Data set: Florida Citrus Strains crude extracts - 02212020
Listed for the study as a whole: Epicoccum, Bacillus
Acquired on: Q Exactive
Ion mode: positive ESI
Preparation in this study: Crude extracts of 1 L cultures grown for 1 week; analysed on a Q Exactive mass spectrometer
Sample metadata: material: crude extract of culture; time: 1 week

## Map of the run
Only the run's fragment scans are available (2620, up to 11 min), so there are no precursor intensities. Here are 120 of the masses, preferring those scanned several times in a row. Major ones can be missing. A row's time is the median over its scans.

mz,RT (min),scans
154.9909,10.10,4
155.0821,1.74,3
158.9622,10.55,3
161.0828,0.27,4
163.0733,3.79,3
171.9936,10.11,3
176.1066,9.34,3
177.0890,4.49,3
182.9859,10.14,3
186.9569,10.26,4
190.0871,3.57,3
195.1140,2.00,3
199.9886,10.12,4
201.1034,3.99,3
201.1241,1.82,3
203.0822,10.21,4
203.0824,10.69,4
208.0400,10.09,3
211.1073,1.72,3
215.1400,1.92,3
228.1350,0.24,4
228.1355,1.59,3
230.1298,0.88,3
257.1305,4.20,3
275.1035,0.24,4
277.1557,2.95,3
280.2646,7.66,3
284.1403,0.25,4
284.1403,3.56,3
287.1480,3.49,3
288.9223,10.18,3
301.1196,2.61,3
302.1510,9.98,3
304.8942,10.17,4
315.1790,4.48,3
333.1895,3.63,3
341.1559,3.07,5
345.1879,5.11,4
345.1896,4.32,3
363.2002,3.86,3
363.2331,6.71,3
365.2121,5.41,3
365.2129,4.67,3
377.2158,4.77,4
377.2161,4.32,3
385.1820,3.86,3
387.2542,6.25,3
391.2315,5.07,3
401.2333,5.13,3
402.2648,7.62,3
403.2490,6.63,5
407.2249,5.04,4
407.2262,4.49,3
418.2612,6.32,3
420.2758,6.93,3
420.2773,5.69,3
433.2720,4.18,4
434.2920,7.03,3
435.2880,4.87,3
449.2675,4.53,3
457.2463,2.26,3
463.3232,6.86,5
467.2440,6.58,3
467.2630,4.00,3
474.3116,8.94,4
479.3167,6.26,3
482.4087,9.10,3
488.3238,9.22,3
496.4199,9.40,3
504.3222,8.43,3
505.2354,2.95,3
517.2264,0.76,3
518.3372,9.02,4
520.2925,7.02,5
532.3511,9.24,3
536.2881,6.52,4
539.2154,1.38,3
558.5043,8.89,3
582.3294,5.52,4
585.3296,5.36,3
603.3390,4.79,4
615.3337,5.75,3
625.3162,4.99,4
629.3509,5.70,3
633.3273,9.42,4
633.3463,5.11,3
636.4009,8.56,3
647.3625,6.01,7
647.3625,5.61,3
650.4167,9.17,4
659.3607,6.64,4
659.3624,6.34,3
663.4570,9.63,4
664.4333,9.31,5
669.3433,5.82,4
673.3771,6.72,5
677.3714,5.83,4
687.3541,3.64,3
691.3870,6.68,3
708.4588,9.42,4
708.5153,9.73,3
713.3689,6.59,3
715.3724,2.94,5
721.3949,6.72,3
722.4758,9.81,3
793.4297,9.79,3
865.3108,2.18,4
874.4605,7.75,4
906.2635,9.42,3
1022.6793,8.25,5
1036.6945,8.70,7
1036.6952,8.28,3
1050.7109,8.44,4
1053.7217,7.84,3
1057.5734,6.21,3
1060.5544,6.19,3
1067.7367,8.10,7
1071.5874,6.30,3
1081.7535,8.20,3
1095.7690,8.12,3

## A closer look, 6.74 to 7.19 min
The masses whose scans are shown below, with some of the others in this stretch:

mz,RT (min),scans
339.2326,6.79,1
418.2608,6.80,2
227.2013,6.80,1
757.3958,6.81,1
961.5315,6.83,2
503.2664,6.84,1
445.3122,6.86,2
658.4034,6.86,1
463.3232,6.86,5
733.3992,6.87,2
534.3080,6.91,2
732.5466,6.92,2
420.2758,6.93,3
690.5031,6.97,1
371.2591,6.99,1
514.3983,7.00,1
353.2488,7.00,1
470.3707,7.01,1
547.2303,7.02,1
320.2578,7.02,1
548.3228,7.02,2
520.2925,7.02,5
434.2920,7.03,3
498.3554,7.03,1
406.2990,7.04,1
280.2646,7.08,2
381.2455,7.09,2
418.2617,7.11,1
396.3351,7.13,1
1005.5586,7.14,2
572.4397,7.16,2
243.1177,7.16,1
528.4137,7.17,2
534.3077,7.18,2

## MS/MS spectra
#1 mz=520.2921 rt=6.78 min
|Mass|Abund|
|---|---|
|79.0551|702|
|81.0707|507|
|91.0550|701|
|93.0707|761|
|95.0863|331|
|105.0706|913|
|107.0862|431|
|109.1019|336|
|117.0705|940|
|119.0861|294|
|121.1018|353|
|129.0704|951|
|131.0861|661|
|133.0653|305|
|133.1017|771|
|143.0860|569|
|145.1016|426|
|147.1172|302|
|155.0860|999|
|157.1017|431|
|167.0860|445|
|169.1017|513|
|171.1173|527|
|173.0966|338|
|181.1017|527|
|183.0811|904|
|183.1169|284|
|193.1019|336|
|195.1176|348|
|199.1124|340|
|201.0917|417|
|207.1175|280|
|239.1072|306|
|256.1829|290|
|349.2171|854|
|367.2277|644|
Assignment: Likely formula C28H38O8 ([M+NH4]+, ion C28H42NO8+).
Assigned peaks:
  m/z 79.0551 C6H7+
  m/z 81.0707 C6H9+
  m/z 91.0550 C7H7+
  m/z 93.0707 C7H9+
  m/z 95.0863 C7H11+
  m/z 105.0706 C8H9+
  m/z 107.0862 C8H11+
  m/z 109.1019 C8H13+
  m/z 117.0705 C9H9+
  m/z 119.0861 C9H11+
  m/z 121.1018 C9H13+
  m/z 129.0704 C10H9+
  m/z 131.0861 C10H11+
  m/z 133.0653 C9H9O+
  m/z 133.1017 C10H13+
  m/z 143.0860 C11H11+
  m/z 145.1016 C11H13+
  m/z 147.1172 C11H15+
  m/z 155.0860 C12H11+
  m/z 157.1017 C12H13+
  m/z 167.0860 C13H11+
  m/z 169.1017 C13H13+
  m/z 171.1173 C13H15+
  m/z 173.0966 C12H13O+
  m/z 181.1017 C14H13+
  m/z 183.0811 C13H11O+
  m/z 183.1169 C14H15+
  m/z 193.1019 C15H13+
  m/z 195.1176 C15H15+
  m/z 199.1124 C14H15O+
  m/z 201.0917 C13H13O2+
  m/z 207.1175 C16H15+
  m/z 239.1072 C16H15O2+
  m/z 256.1829 C18H24O+•
  m/z 367.2277 C24H31O3+
Structure candidates for C28H38O8 [M+NH4]+, most likely first:
  7-O-succinyl macrolactin A, CC1CCCC=CC=CC(O)CC(O)CC=CC=CC(OC(=O)CCC(=O)O)CC=CC=CC(=O)O1 0.41
  other 0.59

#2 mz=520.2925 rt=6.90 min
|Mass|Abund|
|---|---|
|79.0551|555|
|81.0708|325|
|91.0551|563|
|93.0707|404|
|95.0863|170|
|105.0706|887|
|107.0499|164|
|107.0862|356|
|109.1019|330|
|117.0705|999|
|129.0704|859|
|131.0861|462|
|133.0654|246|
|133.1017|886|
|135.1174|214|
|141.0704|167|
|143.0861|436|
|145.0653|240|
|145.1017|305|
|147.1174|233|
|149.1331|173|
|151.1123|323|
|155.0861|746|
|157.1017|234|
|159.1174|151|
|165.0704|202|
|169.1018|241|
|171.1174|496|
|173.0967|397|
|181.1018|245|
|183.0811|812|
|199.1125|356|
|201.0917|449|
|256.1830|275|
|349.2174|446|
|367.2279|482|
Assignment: Likely formula C28H38O8 ([M+NH4]+, ion C28H42NO8+).
Assigned peaks:
  m/z 79.0551 C6H7+
  m/z 81.0708 C6H9+
  m/z 91.0551 C7H7+
  m/z 93.0707 C7H9+
  m/z 95.0863 C7H11+
  m/z 105.0706 C8H9+
  m/z 107.0499 C7H7O+
  m/z 107.0862 C8H11+
  m/z 109.1019 C8H13+
  m/z 117.0705 C9H9+
  m/z 129.0704 C10H9+
  m/z 131.0861 C10H11+
  m/z 133.0654 C9H9O+
  m/z 133.1017 C10H13+
  m/z 135.1174 C10H15+
  m/z 141.0704 C11H9+
  m/z 143.0861 C11H11+
  m/z 145.0653 C10H9O+
  m/z 145.1017 C11H13+
  m/z 147.1174 C11H15+
  m/z 149.1331 C11H17+
  m/z 151.1123 C10H15O+
  m/z 155.0861 C12H11+
  m/z 157.1017 C12H13+
  m/z 159.1174 C12H15+
  m/z 165.0704 C13H9+
  m/z 169.1018 C13H13+
  m/z 171.1174 C13H15+
  m/z 173.0967 C12H13O+
  m/z 181.1018 C14H13+
  m/z 183.0811 C13H11O+
  m/z 199.1125 C14H15O+
  m/z 201.0917 C13H13O2+
  m/z 256.1830 C18H24O+•
  m/z 367.2279 C24H31O3+
Structure candidates for C28H38O8 [M+NH4]+, most likely first:
  7-O-succinyl macrolactin A, CC1CCCC=CC=CC(O)CC(O)CC=CC=CC(OC(=O)CCC(=O)O)CC=CC=CC(=O)O1 0.41
  other 0.59

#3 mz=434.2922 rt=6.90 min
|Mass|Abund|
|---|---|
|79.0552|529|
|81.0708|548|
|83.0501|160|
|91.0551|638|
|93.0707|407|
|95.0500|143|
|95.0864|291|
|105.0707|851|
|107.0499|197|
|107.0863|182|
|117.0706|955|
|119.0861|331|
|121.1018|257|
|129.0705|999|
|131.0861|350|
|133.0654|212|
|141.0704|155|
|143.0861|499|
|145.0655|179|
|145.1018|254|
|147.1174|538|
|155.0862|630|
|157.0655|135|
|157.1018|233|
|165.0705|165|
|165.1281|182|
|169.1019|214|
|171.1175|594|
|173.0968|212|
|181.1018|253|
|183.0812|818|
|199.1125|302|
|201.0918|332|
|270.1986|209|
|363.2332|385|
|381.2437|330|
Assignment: Composition C25H40NO5+; not identified further.
Assigned peaks:
  m/z 79.0552 C6H7+
  m/z 81.0708 C6H9+
  m/z 83.0501 C5H7O+
  m/z 91.0551 C7H7+
  m/z 93.0707 C7H9+
  m/z 95.0500 C6H7O+
  m/z 95.0864 C7H11+
  m/z 105.0707 C8H9+
  m/z 107.0499 C7H7O+
  m/z 107.0863 C8H11+
  m/z 117.0706 C9H9+
  m/z 119.0861 C9H11+
  m/z 121.1018 C9H13+
  m/z 129.0705 C10H9+
  m/z 131.0861 C10H11+
  m/z 133.0654 C9H9O+
  m/z 141.0704 C11H9+
  m/z 143.0861 C11H11+
  m/z 145.0655 C10H9O+
  m/z 145.1018 C11H13+
  m/z 147.1174 C11H15+
  m/z 155.0862 C12H11+
  m/z 157.0655 C11H9O+
  m/z 157.1018 C12H13+
  m/z 165.0705 C13H9+
  m/z 165.1281 C11H17O+
  m/z 169.1019 C13H13+
  m/z 171.1175 C13H15+
  m/z 173.0968 C12H13O+
  m/z 181.1018 C14H13+
  m/z 183.0812 C13H11O+
  m/z 199.1125 C14H15O+
  m/z 201.0918 C13H13O2+
  m/z 270.1986 C19H26O+•
  m/z 363.2332 C25H31O2+
  m/z 381.2437 C25H33O3+ (2 H2O + NH3 lost)

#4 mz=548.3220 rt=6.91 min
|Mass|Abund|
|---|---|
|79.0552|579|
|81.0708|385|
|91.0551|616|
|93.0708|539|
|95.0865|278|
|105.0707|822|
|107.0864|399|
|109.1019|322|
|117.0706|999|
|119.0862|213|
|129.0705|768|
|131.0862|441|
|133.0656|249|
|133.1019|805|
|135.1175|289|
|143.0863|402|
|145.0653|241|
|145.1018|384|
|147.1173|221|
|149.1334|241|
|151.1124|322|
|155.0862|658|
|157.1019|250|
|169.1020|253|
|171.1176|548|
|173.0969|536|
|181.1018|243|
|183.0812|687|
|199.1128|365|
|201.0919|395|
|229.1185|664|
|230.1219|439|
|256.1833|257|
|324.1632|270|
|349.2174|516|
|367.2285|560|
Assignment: Small ions: 171.1176 C13H15+, 169.1020 C13H13+, 157.1019 C12H13+, 155.0862 C12H11+, 151.1124 C10H15O+, 149.1334 C11H17+, 147.1173 C11H15+, 145.1018 C11H13+, 143.0863 C11H11+, 135.1175 C10H15+, 133.1019 C10H13+, 131.0862 C10H11+, 129.0705 C10H9+, 119.0862 C9H11+, 117.0706 C9H9+, 109.1019 C8H13+, 107.0864 C8H11+, 105.0707 C8H9+, 95.0865 C7H11+, 93.0708 C7H9+, 91.0551 C7H7+, 81.0708 C6H9+, 79.0552 C6H7+. Often a marker: 91.0551 (benzyl or tropylium); isomers are possible. Candidate ion formulas, none certain: C34H46NO3S+, score 0.34. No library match.

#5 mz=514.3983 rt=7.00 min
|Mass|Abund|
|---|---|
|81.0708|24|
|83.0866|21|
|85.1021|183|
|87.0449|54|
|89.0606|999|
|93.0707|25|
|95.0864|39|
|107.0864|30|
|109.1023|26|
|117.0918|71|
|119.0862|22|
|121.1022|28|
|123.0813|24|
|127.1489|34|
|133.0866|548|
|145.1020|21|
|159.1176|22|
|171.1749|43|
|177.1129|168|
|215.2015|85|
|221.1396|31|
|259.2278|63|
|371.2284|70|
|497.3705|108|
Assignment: [M+NH4]+ of C25H52O9; best candidate, uncertain: CCCCCCCCCOCCOCCOCCOCCOCCOCCOCCOCCO. Class: Organooxygen compounds.
Assigned peaks:
  m/z 85.1021 C6H13+
  m/z 87.0449 C4H7O2+
  m/z 89.0606 C4H9O2+
  m/z 117.0918 C6H13O2+
  m/z 133.0866 C6H13O3+
  m/z 171.1749 C11H23O+
  m/z 177.1129 C8H17O4+
  m/z 215.2015 C13H27O2+
  m/z 259.2278 C15H31O3+
  m/z 371.2284 C16H35O9+
  m/z 497.3705 C25H53O9+ (NH3 lost)
Structure candidates for C25H52O9 [M+NH4]+, most likely first:
  CCCCCCCCCOCCOCCOCCOCCOCCOCCOCCOCCO 0.63
  other 0.37

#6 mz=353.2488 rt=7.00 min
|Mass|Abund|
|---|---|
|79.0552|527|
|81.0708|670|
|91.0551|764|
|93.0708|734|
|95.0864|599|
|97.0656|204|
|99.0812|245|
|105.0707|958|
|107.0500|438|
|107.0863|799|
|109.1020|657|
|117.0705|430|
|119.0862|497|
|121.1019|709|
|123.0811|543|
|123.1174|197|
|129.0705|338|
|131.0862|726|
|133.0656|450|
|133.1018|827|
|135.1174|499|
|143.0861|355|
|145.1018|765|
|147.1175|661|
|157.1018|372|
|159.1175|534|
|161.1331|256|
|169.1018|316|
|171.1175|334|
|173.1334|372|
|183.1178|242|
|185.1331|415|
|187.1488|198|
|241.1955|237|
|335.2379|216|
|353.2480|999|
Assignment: Composition C24H33O2+; not identified further. This ion alone may not settle the call.
Assigned peaks:
  m/z 79.0552 C6H7+
  m/z 81.0708 C6H9+
  m/z 91.0551 C7H7+
  m/z 93.0708 C7H9+
  m/z 95.0864 C7H11+
  m/z 97.0656 C6H9O+
  m/z 99.0812 C6H11O+
  m/z 105.0707 C8H9+
  m/z 107.0500 C7H7O+
  m/z 107.0863 C8H11+
  m/z 109.1020 C8H13+
  m/z 117.0705 C9H9+
  m/z 119.0862 C9H11+
  m/z 121.1019 C9H13+
  m/z 123.0811 C8H11O+
  m/z 123.1174 C9H15+
  m/z 129.0705 C10H9+
  m/z 131.0862 C10H11+
  m/z 133.0656 C9H9O+
  m/z 133.1018 C10H13+
  m/z 135.1174 C10H15+
  m/z 143.0861 C11H11+
  m/z 145.1018 C11H13+
  m/z 147.1175 C11H15+
  m/z 157.1018 C12H13+
  m/z 159.1175 C12H15+
  m/z 161.1331 C12H17+
  m/z 169.1018 C13H13+
  m/z 171.1175 C13H15+
  m/z 173.1334 C13H17+
  m/z 183.1178 C14H15+
  m/z 185.1331 C14H17+
  m/z 187.1488 C14H19+
  m/z 241.1955 C18H25+
  m/z 335.2379 C24H31O+ (H2O lost)
  m/z 353.2480 C24H33O2+ (precursor)

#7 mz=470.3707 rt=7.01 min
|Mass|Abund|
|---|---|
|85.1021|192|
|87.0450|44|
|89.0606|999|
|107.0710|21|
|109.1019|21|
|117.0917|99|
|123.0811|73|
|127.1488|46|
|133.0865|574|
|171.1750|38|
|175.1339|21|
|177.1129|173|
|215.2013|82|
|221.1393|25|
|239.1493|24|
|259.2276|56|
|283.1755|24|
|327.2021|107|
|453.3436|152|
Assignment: [M+NH4]+ of C23H48O8; best candidate, uncertain: CCCCCCCCCOCCOCCOCCOCCOCCOCCOCCO. Class: Organooxygen compounds.
Assigned peaks:
  m/z 85.1021 C6H13+
  m/z 87.0450 C4H7O2+
  m/z 89.0606 C4H9O2+
  m/z 117.0917 C6H13O2+
  m/z 123.0811 C8H11O+
  m/z 127.1488 C9H19+
  m/z 133.0865 C6H13O3+
  m/z 177.1129 C8H17O4+
  m/z 215.2013 C13H27O2+
  m/z 327.2021 C14H31O8+
  m/z 453.3436 C23H49O8+ (NH3 lost)
Structure candidates for C23H48O8 [M+NH4]+, most likely first:
  CCCCCCCCCOCCOCCOCCOCCOCCOCCOCCO 0.62
  other 0.38

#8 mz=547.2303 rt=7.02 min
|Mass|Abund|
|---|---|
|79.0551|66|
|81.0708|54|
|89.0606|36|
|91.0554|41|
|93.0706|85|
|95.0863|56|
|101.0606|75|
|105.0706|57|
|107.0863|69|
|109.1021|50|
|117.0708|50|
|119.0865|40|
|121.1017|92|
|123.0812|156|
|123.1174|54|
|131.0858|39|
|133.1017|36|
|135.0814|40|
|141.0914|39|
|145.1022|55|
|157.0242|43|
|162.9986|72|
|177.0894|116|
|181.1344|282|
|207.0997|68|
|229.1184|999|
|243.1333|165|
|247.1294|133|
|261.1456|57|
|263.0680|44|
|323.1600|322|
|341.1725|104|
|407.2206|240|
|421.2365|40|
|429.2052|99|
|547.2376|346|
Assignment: This mass peaks at the same time as that of scan 1, and together they fit one molecule, C28H38O8, as [M+NH4]+ there and [M+2Na-H]+ here. Going by this scan only: Tentative composition C27H35N2O10+.
Assigned peaks:
  m/z 79.0551 C6H7+
  m/z 81.0708 C6H9+
  m/z 91.0554 C7H7+
  m/z 93.0706 C7H9+
  m/z 95.0863 C7H11+
  m/z 101.0606 C5H9O2+
  m/z 105.0706 C8H9+
  m/z 107.0863 C8H11+
  m/z 109.1021 C8H13+
  m/z 117.0708 C9H9+
  m/z 119.0865 C9H11+
  m/z 121.1017 C9H13+
  m/z 123.0812 C8H11O+
  m/z 123.1174 C9H15+
  m/z 145.1022 C11H13+
  m/z 157.0242 C5H5N2O4+
  m/z 162.9986 C3H3N2O6+
  m/z 181.1344 C10H17N2O+
  m/z 229.1184 C10H17N2O4+
  m/z 247.1294 C10H19N2O5+
  m/z 261.1456 C11H21N2O5+
  m/z 263.0680 C12H11N2O5+
  m/z 341.1725 C16H25N2O6+
  m/z 407.2206 C21H31N2O6+
  m/z 429.2052 C23H29N2O6+
  m/z 547.2376 C27H35N2O10+ (precursor)

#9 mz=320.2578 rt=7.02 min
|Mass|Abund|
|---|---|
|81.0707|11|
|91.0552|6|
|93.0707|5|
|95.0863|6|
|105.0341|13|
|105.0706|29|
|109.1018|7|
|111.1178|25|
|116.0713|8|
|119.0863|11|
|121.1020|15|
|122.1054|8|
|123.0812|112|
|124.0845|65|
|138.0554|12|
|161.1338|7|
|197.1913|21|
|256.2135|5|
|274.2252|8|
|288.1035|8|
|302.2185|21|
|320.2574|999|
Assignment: Small ions: 161.1338 C12H17+, 138.0554 C7H8NO2+, 123.0812 C8H11O+, 121.1020 C9H13+, 119.0863 C9H11+, 116.0713 C5H10NO2+, 111.1178 C8H15+, 109.1018 C8H13+, 105.0706 C8H9+, 95.0863 C7H11+, 91.0552 C7H7+, 81.0707 C6H9+. Formula: undetermined. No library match.

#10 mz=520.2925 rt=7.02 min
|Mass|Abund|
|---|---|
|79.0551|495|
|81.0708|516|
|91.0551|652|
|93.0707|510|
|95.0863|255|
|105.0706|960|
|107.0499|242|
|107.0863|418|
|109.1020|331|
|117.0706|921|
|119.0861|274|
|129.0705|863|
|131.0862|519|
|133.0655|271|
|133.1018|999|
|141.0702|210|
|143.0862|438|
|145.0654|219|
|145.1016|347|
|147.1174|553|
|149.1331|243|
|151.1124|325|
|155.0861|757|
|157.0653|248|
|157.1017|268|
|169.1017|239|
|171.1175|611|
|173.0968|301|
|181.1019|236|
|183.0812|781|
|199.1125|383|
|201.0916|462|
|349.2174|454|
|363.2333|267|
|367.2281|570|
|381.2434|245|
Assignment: Likely formula C28H38O8 ([M+NH4]+, ion C28H42NO8+).
Assigned peaks:
  m/z 79.0551 C6H7+
  m/z 81.0708 C6H9+
  m/z 91.0551 C7H7+
  m/z 93.0707 C7H9+
  m/z 95.0863 C7H11+
  m/z 105.0706 C8H9+
  m/z 107.0499 C7H7O+
  m/z 107.0863 C8H11+
  m/z 109.1020 C8H13+
  m/z 117.0706 C9H9+
  m/z 119.0861 C9H11+
  m/z 129.0705 C10H9+
  m/z 131.0862 C10H11+
  m/z 133.0655 C9H9O+
  m/z 133.1018 C10H13+
  m/z 141.0702 C11H9+
  m/z 143.0862 C11H11+
  m/z 145.0654 C10H9O+
  m/z 145.1016 C11H13+
  m/z 147.1174 C11H15+
  m/z 149.1331 C11H17+
  m/z 151.1124 C10H15O+
  m/z 155.0861 C12H11+
  m/z 157.0653 C11H9O+
  m/z 157.1017 C12H13+
  m/z 169.1017 C13H13+
  m/z 171.1175 C13H15+
  m/z 173.0968 C12H13O+
  m/z 181.1019 C14H13+
  m/z 183.0812 C13H11O+
  m/z 199.1125 C14H15O+
  m/z 201.0916 C13H13O2+
  m/z 363.2333 C25H31O2+
  m/z 367.2281 C24H31O3+
  m/z 381.2434 C25H33O3+
Structure candidates for C28H38O8 [M+NH4]+, most likely first:
  7-O-succinyl macrolactin A, CC1CCCC=CC=CC(O)CC(O)CC=CC=CC(OC(=O)CCC(=O)O)CC=CC=CC(=O)O1 0.41
  other 0.59

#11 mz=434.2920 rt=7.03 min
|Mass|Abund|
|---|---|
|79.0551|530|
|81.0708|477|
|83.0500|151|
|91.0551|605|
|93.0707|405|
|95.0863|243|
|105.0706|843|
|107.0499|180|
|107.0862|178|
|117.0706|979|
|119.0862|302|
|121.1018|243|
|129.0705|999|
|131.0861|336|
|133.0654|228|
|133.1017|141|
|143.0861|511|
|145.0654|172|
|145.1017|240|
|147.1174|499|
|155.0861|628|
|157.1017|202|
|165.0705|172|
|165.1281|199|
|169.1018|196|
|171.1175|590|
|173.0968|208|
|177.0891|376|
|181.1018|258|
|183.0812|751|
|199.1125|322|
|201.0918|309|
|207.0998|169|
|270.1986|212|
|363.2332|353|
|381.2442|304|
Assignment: Composition C25H40NO5+; not identified further.
Assigned peaks:
  m/z 79.0551 C6H7+
  m/z 81.0708 C6H9+
  m/z 83.0500 C5H7O+
  m/z 91.0551 C7H7+
  m/z 93.0707 C7H9+
  m/z 95.0863 C7H11+
  m/z 105.0706 C8H9+
  m/z 107.0499 C7H7O+
  m/z 107.0862 C8H11+
  m/z 117.0706 C9H9+
  m/z 119.0862 C9H11+
  m/z 121.1018 C9H13+
  m/z 129.0705 C10H9+
  m/z 131.0861 C10H11+
  m/z 133.0654 C9H9O+
  m/z 133.1017 C10H13+
  m/z 143.0861 C11H11+
  m/z 145.0654 C10H9O+
  m/z 145.1017 C11H13+
  m/z 147.1174 C11H15+
  m/z 155.0861 C12H11+
  m/z 157.1017 C12H13+
  m/z 165.0705 C13H9+
  m/z 165.1281 C11H17O+
  m/z 169.1018 C13H13+
  m/z 171.1175 C13H15+
  m/z 173.0968 C12H13O+
  m/z 181.1018 C14H13+
  m/z 183.0812 C13H11O+
  m/z 199.1125 C14H15O+
  m/z 201.0918 C13H13O2+
  m/z 270.1986 C19H26O+•
  m/z 363.2332 C25H31O2+
  m/z 381.2442 C25H33O3+ (2 H2O + NH3 lost)

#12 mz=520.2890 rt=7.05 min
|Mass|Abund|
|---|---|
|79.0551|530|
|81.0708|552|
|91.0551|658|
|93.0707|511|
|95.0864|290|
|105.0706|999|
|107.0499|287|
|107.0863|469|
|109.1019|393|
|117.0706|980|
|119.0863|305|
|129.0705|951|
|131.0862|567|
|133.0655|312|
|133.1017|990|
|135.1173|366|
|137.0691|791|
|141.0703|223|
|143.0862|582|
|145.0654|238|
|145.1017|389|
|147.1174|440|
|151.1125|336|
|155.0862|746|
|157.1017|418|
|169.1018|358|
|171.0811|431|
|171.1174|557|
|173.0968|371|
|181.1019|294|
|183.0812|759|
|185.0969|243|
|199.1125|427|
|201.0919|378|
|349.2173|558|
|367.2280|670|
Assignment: Small ions: 171.1174 C13H15+, 169.1018 C13H13+, 157.1017 C12H13+, 155.0862 C12H11+, 151.1125 C10H15O+, 147.1174 C11H15+, 145.1017 C11H13+, 143.0862 C11H11+, 141.0703 C11H9+, 135.1173 C10H15+, 133.1017 C10H13+, 131.0862 C10H11+, 129.0705 C10H9+, 119.0863 C9H11+, 117.0706 C9H9+, 109.1019 C8H13+, 107.0863 C8H11+, 107.0499 C7H7O+, 105.0706 C8H9+, 95.0864 C7H11+, 93.0707 C7H9+, 91.0551 C7H7+, 81.0708 C6H9+, 79.0551 C6H7+. Often a marker: 91.0551 (benzyl or tropylium); isomers are possible. Candidate ion formulas, none certain: C26H43NNaO8+, score 0.13; C23H42N3O10+, score 0.09. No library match.

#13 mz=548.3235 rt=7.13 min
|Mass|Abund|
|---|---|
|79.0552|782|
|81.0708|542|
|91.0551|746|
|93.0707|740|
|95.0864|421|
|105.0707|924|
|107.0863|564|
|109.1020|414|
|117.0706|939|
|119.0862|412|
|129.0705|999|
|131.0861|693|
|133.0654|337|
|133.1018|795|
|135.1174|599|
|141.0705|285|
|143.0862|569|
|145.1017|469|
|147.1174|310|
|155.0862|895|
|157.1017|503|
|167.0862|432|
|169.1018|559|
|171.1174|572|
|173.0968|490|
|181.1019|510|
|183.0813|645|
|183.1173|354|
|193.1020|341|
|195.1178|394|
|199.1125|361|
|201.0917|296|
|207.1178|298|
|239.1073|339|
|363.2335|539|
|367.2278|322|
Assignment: C30H46NO8+ fits the precursor's mass; [M+NH4]+ of C30H42O8. Structure not assigned.
Assigned peaks:
  m/z 79.0552 C6H7+
  m/z 81.0708 C6H9+
  m/z 91.0551 C7H7+
  m/z 93.0707 C7H9+
  m/z 95.0864 C7H11+
  m/z 105.0707 C8H9+
  m/z 107.0863 C8H11+
  m/z 109.1020 C8H13+
  m/z 117.0706 C9H9+
  m/z 119.0862 C9H11+
  m/z 129.0705 C10H9+
  m/z 131.0861 C10H11+
  m/z 133.0654 C9H9O+
  m/z 133.1018 C10H13+
  m/z 135.1174 C10H15+
  m/z 141.0705 C11H9+
  m/z 143.0862 C11H11+
  m/z 145.1017 C11H13+
  m/z 147.1174 C11H15+
  m/z 155.0862 C12H11+
  m/z 157.1017 C12H13+
  m/z 167.0862 C13H11+
  m/z 169.1018 C13H13+
  m/z 171.1174 C13H15+
  m/z 173.0968 C12H13O+
  m/z 181.1019 C14H13+
  m/z 183.0813 C13H11O+
  m/z 183.1173 C14H15+
  m/z 193.1020 C15H13+
  m/z 195.1178 C15H15+
  m/z 199.1125 C14H15O+
  m/z 201.0917 C13H13O2+
  m/z 207.1178 C16H15+
  m/z 239.1073 C16H15O2+
  m/z 367.2278 C24H31O3+

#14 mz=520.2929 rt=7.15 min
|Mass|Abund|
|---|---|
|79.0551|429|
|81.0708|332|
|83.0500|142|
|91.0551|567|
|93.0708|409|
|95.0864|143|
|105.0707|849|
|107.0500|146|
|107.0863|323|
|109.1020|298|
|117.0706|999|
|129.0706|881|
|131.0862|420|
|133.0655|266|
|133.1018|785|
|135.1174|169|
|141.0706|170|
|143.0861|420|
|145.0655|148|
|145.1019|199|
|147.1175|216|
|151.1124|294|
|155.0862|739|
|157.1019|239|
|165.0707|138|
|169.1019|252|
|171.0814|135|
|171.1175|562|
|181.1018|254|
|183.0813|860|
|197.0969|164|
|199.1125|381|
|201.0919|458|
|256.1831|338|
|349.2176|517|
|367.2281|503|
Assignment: Likely formula C28H38O8 ([M+NH4]+, ion C28H42NO8+).
Assigned peaks:
  m/z 79.0551 C6H7+
  m/z 81.0708 C6H9+
  m/z 83.0500 C5H7O+
  m/z 91.0551 C7H7+
  m/z 93.0708 C7H9+
  m/z 95.0864 C7H11+
  m/z 105.0707 C8H9+
  m/z 107.0500 C7H7O+
  m/z 107.0863 C8H11+
  m/z 109.1020 C8H13+
  m/z 117.0706 C9H9+
  m/z 129.0706 C10H9+
  m/z 131.0862 C10H11+
  m/z 133.0655 C9H9O+
  m/z 133.1018 C10H13+
  m/z 135.1174 C10H15+
  m/z 141.0706 C11H9+
  m/z 143.0861 C11H11+
  m/z 145.0655 C10H9O+
  m/z 145.1019 C11H13+
  m/z 147.1175 C11H15+
  m/z 151.1124 C10H15O+
  m/z 155.0862 C12H11+
  m/z 157.1019 C12H13+
  m/z 165.0707 C13H9+
  m/z 169.1019 C13H13+
  m/z 171.0814 C12H11O+
  m/z 171.1175 C13H15+
  m/z 181.1018 C14H13+
  m/z 183.0813 C13H11O+
  m/z 197.0969 C14H13O+
  m/z 199.1125 C14H15O+
  m/z 201.0919 C13H13O2+
  m/z 256.1831 C18H24O+•
  m/z 367.2281 C24H31O3+
Structure candidates for C28H38O8 [M+NH4]+, most likely first:
  7-O-succinyl macrolactin A, CC1CCCC=CC=CC(O)CC(O)CC=CC=CC(OC(=O)CCC(=O)O)CC=CC=CC(=O)O1 0.41
  other 0.59

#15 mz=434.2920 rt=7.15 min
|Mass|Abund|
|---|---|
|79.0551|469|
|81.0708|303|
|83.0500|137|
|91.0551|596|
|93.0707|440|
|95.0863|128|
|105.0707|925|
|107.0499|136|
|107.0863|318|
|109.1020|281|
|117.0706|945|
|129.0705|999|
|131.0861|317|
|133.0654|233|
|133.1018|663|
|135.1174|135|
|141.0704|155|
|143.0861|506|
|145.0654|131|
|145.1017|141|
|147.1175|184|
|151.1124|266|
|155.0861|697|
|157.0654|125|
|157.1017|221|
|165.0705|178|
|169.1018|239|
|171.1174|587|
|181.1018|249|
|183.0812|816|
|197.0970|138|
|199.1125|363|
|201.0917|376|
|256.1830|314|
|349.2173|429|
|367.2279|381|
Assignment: Composition C25H40NO5+; not identified further.
Assigned peaks:
  m/z 79.0551 C6H7+
  m/z 81.0708 C6H9+
  m/z 83.0500 C5H7O+
  m/z 91.0551 C7H7+
  m/z 93.0707 C7H9+
  m/z 95.0863 C7H11+
  m/z 105.0707 C8H9+
  m/z 107.0499 C7H7O+
  m/z 107.0863 C8H11+
  m/z 109.1020 C8H13+
  m/z 117.0706 C9H9+
  m/z 129.0705 C10H9+
  m/z 131.0861 C10H11+
  m/z 133.0654 C9H9O+
  m/z 133.1018 C10H13+
  m/z 135.1174 C10H15+
  m/z 141.0704 C11H9+
  m/z 143.0861 C11H11+
  m/z 145.0654 C10H9O+
  m/z 145.1017 C11H13+
  m/z 147.1175 C11H15+
  m/z 151.1124 C10H15O+
  m/z 155.0861 C12H11+
  m/z 157.0654 C11H9O+
  m/z 157.1017 C12H13+
  m/z 165.0705 C13H9+
  m/z 169.1018 C13H13+
  m/z 171.1174 C13H15+
  m/z 181.1018 C14H13+
  m/z 183.0812 C13H11O+
  m/z 197.0970 C14H13O+
  m/z 199.1125 C14H15O+
  m/z 201.0917 C13H13O2+
  m/z 256.1830 C18H24O+•
  m/z 349.2173 C24H29O2+
  m/z 367.2279 C24H31O3+

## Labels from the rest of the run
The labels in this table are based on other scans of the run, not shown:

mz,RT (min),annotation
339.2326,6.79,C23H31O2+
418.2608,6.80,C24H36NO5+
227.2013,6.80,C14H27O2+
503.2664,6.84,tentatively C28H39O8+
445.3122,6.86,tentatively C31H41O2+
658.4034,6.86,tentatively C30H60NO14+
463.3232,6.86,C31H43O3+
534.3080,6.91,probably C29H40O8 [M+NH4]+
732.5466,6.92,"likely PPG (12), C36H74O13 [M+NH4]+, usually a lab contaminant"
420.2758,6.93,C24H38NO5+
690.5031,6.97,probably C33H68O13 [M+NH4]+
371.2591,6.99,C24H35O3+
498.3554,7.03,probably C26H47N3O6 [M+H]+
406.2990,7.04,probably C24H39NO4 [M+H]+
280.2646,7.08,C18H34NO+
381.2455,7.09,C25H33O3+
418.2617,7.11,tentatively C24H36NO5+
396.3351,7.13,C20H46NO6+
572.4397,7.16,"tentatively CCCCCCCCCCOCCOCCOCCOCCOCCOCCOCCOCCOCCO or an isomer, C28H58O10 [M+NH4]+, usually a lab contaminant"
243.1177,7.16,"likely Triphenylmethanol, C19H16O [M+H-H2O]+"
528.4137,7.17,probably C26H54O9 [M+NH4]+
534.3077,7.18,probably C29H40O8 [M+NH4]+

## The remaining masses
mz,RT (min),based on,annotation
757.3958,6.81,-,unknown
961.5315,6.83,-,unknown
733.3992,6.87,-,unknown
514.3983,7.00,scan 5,"tentatively CCCCCCCCCOCCOCCOCCOCCOCCOCCOCCOCCO, C25H52O9 [M+NH4]+, usually a lab contaminant"
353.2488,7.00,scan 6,probably C24H33O2+
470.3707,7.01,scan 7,"tentatively CCCCCCCCCOCCOCCOCCOCCOCCOCCOCCO, C23H48O8 [M+NH4]+, usually a lab contaminant"
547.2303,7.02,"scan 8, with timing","tentatively C27H35N2O10+, though it may just be [M+2Na-H]+ of the molecule that gives 520.2925 (C28H38O8)"
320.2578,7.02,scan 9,unknown
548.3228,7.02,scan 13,probably C30H42O8 [M+NH4]+
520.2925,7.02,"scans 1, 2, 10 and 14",probably C28H38O8 [M+NH4]+
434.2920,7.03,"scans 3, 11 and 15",C25H40NO5+
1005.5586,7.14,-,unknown